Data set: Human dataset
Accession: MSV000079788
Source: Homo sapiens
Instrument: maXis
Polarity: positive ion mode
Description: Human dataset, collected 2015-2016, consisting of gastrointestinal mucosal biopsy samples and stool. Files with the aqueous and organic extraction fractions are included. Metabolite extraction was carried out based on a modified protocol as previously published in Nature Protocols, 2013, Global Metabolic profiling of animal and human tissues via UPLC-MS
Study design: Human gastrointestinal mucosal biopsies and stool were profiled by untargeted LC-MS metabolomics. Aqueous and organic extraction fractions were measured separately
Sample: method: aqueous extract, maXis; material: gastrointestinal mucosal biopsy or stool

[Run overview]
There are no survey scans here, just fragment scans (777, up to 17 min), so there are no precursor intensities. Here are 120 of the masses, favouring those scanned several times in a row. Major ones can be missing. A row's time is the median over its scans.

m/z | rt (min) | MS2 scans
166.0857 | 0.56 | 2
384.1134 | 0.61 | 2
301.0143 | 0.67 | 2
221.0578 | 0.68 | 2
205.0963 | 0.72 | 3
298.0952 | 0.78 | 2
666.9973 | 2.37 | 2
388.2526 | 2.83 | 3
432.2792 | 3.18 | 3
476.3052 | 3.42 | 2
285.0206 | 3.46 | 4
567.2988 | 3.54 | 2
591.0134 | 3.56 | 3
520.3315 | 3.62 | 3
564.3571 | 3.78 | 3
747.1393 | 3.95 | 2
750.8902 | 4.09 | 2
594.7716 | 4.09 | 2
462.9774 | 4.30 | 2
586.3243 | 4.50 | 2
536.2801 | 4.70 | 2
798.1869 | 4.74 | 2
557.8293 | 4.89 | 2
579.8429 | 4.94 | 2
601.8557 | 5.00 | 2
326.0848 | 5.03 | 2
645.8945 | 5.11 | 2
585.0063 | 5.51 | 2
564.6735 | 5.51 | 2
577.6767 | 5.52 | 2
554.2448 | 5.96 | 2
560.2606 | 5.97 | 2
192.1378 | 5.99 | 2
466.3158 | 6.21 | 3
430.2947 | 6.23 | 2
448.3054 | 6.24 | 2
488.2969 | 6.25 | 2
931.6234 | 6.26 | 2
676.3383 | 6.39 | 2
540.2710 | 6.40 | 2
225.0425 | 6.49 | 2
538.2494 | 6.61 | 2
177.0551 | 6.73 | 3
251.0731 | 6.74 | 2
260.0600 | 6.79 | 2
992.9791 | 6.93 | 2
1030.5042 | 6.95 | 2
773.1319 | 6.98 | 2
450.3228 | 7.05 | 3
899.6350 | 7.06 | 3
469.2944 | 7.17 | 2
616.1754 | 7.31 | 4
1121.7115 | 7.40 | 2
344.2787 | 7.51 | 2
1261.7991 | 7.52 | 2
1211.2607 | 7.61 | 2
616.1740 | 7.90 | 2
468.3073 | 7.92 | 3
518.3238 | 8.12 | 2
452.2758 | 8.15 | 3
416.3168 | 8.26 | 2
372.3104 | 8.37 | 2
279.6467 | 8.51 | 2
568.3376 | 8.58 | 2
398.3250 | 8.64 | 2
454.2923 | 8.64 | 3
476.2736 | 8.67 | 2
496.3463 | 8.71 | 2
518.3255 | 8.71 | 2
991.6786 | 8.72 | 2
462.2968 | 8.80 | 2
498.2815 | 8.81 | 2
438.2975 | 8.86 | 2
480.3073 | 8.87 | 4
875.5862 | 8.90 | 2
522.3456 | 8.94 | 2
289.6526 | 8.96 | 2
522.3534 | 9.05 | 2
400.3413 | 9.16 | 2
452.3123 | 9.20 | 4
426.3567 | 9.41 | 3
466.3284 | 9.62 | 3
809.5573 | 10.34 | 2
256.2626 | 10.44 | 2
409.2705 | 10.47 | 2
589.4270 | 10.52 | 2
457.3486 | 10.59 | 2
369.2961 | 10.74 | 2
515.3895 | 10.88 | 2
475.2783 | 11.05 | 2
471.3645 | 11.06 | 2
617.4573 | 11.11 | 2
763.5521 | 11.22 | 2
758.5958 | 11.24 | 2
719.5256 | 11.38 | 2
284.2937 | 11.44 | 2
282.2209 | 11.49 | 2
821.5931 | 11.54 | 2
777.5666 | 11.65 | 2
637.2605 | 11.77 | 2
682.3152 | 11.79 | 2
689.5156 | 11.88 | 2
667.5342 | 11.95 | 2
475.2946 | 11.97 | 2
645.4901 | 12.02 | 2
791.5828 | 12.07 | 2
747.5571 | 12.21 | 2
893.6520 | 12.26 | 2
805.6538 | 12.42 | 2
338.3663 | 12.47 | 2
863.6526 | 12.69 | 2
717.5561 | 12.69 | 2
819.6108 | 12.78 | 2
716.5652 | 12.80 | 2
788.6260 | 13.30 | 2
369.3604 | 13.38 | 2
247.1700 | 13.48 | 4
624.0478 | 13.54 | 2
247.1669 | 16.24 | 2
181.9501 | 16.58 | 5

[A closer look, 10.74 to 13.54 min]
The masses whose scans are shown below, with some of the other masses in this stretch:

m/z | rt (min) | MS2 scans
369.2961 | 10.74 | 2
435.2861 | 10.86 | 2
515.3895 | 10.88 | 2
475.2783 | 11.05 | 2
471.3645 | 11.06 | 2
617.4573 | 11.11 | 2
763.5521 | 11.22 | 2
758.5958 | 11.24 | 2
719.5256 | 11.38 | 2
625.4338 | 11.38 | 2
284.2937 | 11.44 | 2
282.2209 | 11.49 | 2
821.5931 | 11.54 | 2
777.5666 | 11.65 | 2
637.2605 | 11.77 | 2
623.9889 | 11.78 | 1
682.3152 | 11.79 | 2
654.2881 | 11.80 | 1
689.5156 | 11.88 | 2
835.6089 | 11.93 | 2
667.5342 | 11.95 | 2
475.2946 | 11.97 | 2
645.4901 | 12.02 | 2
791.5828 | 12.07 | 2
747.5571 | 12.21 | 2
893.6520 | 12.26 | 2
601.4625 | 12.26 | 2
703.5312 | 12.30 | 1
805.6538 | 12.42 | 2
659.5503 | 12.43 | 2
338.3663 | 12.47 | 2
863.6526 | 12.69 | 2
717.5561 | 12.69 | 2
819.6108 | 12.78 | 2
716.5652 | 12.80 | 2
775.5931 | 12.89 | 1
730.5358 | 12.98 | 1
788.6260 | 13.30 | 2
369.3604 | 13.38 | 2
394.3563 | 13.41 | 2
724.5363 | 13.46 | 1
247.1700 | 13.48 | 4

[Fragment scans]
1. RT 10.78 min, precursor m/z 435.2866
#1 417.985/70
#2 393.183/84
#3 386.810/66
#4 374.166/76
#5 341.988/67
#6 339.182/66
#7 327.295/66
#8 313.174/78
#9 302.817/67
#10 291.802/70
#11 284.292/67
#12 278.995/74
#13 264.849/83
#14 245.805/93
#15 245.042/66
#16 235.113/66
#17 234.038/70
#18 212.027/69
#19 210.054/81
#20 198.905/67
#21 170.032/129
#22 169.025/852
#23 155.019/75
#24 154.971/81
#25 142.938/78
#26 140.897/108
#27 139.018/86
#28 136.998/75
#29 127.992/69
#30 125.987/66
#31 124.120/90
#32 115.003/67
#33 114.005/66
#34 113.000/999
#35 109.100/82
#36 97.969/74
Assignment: Best ion formula, uncertain: C22H44O6P+.
Candidates, with the chance of each:
  CCCCCCCCCCCCCCCCCC(=O)OCC(O)COP(=O)(O)OC as [M+H-H2O]+ 0.20
  (4-octadecanoyloxy-3-oxobutyl)phosphonic acid, CCCCCCCCCCCCCCCCCC(=O)OCC(=O)CCP(=O)(O)O as [M+H]+ 0.03
  other 0.77
Annotated peaks:
  m/z 113.000 CH6O4P+
  m/z 169.025 C4H10O5P+

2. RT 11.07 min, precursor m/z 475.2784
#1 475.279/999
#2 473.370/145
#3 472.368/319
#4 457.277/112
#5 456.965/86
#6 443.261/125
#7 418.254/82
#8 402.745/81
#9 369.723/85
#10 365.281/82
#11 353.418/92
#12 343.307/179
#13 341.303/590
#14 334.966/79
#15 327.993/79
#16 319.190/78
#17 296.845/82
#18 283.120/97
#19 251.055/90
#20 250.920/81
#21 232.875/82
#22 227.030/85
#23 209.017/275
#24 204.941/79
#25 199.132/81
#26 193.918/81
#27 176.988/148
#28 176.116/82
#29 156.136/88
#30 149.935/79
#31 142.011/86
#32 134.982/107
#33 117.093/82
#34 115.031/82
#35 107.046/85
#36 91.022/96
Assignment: Best ion formula, uncertain: C22H45NaO7P+.

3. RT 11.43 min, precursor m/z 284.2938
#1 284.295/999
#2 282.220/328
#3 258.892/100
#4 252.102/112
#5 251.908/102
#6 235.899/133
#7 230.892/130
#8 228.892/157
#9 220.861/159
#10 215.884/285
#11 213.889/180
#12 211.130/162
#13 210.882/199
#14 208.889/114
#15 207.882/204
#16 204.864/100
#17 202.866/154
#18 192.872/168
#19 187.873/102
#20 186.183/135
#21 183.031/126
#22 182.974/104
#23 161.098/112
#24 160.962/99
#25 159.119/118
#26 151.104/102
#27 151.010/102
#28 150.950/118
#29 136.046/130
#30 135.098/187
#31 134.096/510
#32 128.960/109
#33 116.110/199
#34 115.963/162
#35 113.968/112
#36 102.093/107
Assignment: Best ion formula, uncertain: C18H38NO+. Some main peaks are unassigned, so the spectrum may be mixed.

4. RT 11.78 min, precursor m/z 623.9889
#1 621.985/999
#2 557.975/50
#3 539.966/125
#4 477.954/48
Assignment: Reads as inorganic or metal-containing ion.

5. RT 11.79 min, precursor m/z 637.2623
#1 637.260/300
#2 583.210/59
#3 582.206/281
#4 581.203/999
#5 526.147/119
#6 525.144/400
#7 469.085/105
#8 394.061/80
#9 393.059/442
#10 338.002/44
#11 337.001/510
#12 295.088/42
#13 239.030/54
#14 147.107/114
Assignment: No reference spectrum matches. Ranked ion formulas (unconfirmed): C31H40F3N4O5S+ 0.09.

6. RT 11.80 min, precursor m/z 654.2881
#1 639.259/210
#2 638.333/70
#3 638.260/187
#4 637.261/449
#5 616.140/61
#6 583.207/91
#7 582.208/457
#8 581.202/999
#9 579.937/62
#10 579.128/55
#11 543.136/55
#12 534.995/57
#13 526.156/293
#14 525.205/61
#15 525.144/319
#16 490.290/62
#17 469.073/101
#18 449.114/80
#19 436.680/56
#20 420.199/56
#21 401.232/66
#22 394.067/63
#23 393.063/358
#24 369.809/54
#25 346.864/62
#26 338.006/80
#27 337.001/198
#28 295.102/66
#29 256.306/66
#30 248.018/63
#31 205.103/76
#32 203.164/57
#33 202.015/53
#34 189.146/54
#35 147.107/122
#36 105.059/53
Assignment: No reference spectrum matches. Ranked ion formulas (unconfirmed): C27H48N3O13S+ 0.08. Neutral losses: NH3 to 637.261.

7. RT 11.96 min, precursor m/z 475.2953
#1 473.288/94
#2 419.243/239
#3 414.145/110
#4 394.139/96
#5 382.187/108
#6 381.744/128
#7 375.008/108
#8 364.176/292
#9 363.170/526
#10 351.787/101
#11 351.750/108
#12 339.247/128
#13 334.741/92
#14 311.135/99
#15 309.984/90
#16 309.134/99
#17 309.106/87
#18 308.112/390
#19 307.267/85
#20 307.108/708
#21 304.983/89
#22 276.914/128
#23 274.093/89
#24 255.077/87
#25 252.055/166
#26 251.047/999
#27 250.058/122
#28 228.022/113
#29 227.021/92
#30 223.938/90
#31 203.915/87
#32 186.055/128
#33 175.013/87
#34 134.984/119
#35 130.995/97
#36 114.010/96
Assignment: C28H44O4P+; most likely C28H43O4P as [M+H]+. No structure assigned. Class: Organic phosphoric acids and derivatives.
Candidates for C28H43O4P [M+H]+, with the chance of each:
  CC(C)(C)CC(C)(C)c1ccc(OP(=O)(O)Oc2ccc(C(C)(C)CC(C)(C)C)cc2)cc1 0.23
  bis(4-tert-butylphenyl) 2-ethylhexyl phosphate, CCCCC(CC)COP(=O)(Oc1ccc(C(C)(C)C)cc1)Oc1ccc(C(C)(C)C)cc1 0.16
  bis(4-octylphenyl) hydrogen phosphate, CCCCCCCCc1ccc(OP(=O)(O)Oc2ccc(CCCCCCCC)cc2)cc1 0.05
  bis(2,4-ditert-butylphenyl) hydrogen phosphate, CC(C)(C)c1ccc(OP(=O)(O)Oc2ccc(C(C)(C)C)cc2C(C)(C)C)c(C(C)(C)C)c1 0.04
  other 0.52
Annotated peaks:
  m/z 134.984 C3H4O4P+
  m/z 252.055 C12H13O4P+•
  m/z 255.077 C12H16O4P+
  m/z 307.108 C16H20O4P+
  m/z 363.170 C20H28O4P+

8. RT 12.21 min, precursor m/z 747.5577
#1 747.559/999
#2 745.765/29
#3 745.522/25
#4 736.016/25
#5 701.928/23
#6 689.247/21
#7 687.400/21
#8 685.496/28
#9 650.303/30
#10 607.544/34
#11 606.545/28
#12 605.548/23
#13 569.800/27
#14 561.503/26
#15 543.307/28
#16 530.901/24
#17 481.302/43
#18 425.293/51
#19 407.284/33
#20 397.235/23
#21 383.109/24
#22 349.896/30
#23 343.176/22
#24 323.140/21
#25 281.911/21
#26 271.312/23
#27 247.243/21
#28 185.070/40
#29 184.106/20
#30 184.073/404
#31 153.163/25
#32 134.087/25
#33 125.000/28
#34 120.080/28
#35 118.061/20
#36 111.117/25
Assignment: Best ion formula, uncertain: C40H80N2O8P+. This scan alone may not settle the call.
Annotated peaks:
  m/z 111.117 C8H15+
  m/z 120.080 C8H10N+
  m/z 125.000 C2H6O4P+
  m/z 153.163 C11H21+
  m/z 184.073 C5H15NO4P+
  m/z 185.070 C11H9N2O+
  m/z 481.302 C22H46N2O7P+
  m/z 606.545 C38H72NO4+
  m/z 747.559 C40H80N2O8P+ precursor

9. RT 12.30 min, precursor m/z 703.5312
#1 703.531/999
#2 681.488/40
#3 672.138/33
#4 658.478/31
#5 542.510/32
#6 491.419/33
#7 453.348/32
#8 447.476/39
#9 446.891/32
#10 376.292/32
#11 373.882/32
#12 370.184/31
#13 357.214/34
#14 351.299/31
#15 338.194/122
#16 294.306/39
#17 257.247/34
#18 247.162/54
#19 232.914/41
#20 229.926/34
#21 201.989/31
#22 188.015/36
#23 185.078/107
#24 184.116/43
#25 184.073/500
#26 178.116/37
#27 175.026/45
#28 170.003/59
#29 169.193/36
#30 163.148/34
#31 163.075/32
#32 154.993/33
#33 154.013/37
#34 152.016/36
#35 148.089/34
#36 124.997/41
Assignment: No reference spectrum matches. No formula scored well. By mass alone: 163.148 C12H19+, 154.013 C6H4NO4+.

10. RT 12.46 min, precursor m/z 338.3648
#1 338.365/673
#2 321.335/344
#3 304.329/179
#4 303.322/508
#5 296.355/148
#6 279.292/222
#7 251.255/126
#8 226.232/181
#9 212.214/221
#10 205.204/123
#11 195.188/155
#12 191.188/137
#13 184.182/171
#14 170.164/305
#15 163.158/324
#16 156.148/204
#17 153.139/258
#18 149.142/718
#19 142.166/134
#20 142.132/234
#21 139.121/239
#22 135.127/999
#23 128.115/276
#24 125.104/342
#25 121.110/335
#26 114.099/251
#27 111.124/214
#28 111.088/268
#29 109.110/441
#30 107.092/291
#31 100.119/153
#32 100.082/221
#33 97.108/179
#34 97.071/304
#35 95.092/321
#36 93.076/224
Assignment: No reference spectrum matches. No formula scored well. Neutral losses: C2H2O to 296.355, C3H9N to 279.292.

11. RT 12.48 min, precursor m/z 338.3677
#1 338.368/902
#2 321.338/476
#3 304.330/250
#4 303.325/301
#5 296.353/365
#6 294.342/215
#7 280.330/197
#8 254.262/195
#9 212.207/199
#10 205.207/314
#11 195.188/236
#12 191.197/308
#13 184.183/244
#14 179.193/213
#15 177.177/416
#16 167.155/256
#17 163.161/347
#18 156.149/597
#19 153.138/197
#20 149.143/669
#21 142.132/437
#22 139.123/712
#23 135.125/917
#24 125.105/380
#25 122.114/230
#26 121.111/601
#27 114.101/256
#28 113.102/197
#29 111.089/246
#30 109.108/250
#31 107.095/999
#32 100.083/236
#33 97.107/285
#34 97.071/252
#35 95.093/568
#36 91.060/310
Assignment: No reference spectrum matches. No formula scored well.

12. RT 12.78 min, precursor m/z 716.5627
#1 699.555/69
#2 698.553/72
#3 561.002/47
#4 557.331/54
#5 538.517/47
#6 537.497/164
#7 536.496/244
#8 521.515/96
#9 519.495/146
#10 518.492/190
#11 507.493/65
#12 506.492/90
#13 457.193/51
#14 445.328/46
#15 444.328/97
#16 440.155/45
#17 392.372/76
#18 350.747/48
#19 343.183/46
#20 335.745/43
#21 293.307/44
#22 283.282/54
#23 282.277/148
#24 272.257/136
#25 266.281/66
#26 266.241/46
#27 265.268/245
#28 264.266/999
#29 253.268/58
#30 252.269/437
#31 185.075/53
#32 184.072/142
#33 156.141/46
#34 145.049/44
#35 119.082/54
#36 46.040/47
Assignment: Composition C40H78NO9+; not identified further. This scan alone may not settle the call.

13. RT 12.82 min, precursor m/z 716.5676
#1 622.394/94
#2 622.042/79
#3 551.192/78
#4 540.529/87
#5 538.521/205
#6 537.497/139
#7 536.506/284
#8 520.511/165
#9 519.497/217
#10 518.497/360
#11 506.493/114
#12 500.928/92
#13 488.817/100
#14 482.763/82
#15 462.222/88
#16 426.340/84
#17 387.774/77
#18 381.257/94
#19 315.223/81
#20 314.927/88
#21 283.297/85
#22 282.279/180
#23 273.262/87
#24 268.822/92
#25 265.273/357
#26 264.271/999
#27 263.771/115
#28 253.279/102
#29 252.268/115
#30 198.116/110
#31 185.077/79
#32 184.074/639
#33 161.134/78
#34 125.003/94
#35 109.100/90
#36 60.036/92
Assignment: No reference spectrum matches. No formula scored well. Neutral losses: C6H12O6 to 536.506. By mass alone: 109.100 C8H13+.

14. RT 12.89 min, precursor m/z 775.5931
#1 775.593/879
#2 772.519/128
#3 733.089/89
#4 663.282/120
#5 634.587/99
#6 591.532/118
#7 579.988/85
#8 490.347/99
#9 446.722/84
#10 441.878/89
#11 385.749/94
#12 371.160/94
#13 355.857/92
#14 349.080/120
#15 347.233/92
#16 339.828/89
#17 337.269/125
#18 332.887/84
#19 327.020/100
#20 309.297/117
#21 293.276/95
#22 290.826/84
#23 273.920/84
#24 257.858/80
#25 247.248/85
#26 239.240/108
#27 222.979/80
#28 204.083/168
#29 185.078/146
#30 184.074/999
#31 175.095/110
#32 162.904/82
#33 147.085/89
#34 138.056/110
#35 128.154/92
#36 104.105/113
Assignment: Likely the lipid PC 34:2 (C42H80NO8P, [M+NH4]+).
Annotated peaks:
  m/z 175.095 C8H15O4+
  m/z 184.074 C5H15NO4P+
  m/z 337.269 C16H37N2O5+
  m/z 634.587 C37H81NO4P+
  m/z 775.593 C42H84N2O8P+ precursor

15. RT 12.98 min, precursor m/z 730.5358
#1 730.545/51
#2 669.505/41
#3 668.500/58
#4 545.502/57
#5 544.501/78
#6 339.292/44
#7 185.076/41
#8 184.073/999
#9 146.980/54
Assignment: C40H77NO8P+; most likely C40H76NO8P as [M+H]+. No structure assigned. Class: Glycerophospholipids.
Annotated peaks:
  m/z 184.073 C5H15NO4P+
  m/z 668.500 C38H71NO6P+
  m/z 730.545 C40H77NO8P+ precursor

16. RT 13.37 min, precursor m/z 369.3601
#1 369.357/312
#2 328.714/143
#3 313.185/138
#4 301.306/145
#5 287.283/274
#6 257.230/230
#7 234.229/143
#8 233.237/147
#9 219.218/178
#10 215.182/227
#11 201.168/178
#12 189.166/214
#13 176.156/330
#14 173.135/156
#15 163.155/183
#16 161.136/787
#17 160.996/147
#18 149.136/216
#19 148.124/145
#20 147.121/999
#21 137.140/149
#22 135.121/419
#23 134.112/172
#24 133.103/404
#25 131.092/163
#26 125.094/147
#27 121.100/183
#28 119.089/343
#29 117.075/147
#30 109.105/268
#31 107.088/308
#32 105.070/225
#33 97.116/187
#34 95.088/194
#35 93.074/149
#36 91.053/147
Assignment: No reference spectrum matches. No formula scored well. By mass alone: 163.155 C6H19N4O+, 105.070 C8H9+.

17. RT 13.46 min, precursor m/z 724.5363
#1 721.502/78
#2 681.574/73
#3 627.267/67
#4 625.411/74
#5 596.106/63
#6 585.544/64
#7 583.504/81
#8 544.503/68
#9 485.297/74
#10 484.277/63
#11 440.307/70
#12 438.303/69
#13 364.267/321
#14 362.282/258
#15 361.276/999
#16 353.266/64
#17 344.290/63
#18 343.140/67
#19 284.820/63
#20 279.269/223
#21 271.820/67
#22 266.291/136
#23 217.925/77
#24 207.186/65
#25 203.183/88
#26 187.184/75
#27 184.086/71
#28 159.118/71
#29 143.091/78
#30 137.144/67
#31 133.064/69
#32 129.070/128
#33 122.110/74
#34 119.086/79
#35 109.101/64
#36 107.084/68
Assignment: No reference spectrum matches. No formula scored well. By mass alone: 129.070 C10H9+, 119.086 C9H11+, 109.101 C8H13+.

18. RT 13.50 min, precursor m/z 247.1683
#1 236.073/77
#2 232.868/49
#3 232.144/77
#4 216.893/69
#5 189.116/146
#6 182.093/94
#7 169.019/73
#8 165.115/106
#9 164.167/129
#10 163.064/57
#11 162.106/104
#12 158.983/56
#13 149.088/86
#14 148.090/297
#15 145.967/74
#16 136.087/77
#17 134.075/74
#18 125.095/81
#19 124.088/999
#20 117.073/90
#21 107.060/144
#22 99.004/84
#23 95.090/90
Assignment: Best ion formula, uncertain: C16H23O2+. This scan alone may not settle the call.
Annotated peaks:
  m/z 125.095 C8H13O+

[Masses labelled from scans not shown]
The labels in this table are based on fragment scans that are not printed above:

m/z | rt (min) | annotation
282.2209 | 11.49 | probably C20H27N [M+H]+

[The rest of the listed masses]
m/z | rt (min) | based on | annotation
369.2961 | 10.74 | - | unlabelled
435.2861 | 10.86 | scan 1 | tentatively C22H44O6P+
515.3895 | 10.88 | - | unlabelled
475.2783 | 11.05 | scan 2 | tentatively C22H45NaO7P+
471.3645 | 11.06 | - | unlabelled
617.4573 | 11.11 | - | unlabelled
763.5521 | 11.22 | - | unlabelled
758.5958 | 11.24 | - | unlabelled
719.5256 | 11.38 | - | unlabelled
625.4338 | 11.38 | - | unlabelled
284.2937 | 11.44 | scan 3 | tentatively C18H38NO+ (the spectrum may be mixed)
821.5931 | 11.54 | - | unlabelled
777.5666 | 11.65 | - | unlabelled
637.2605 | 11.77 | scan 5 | unlabelled
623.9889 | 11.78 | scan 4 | probably an inorganic or metal-containing ion
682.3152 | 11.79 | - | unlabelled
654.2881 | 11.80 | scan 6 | unlabelled
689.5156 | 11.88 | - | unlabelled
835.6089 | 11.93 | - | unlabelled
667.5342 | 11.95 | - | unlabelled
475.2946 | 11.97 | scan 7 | probably C28H43O4P [M+H]+
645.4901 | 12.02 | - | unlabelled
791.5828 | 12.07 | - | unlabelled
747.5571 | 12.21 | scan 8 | tentatively C40H80N2O8P+
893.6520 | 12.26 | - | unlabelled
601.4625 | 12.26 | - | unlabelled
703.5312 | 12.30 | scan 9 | unlabelled
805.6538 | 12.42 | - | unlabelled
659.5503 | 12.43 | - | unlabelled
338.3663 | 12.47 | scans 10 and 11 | unlabelled
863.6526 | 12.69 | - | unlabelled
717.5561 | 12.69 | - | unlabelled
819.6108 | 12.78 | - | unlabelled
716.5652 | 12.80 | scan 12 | probably C40H78NO9+
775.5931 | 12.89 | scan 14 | likely PC 34:2, C42H80NO8P [M+NH4]+
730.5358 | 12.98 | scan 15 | probably C40H76NO8P [M+H]+
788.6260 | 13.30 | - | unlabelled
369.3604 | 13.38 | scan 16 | unlabelled
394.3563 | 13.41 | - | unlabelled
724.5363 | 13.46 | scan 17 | unlabelled
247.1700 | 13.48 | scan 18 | tentatively C16H23O2+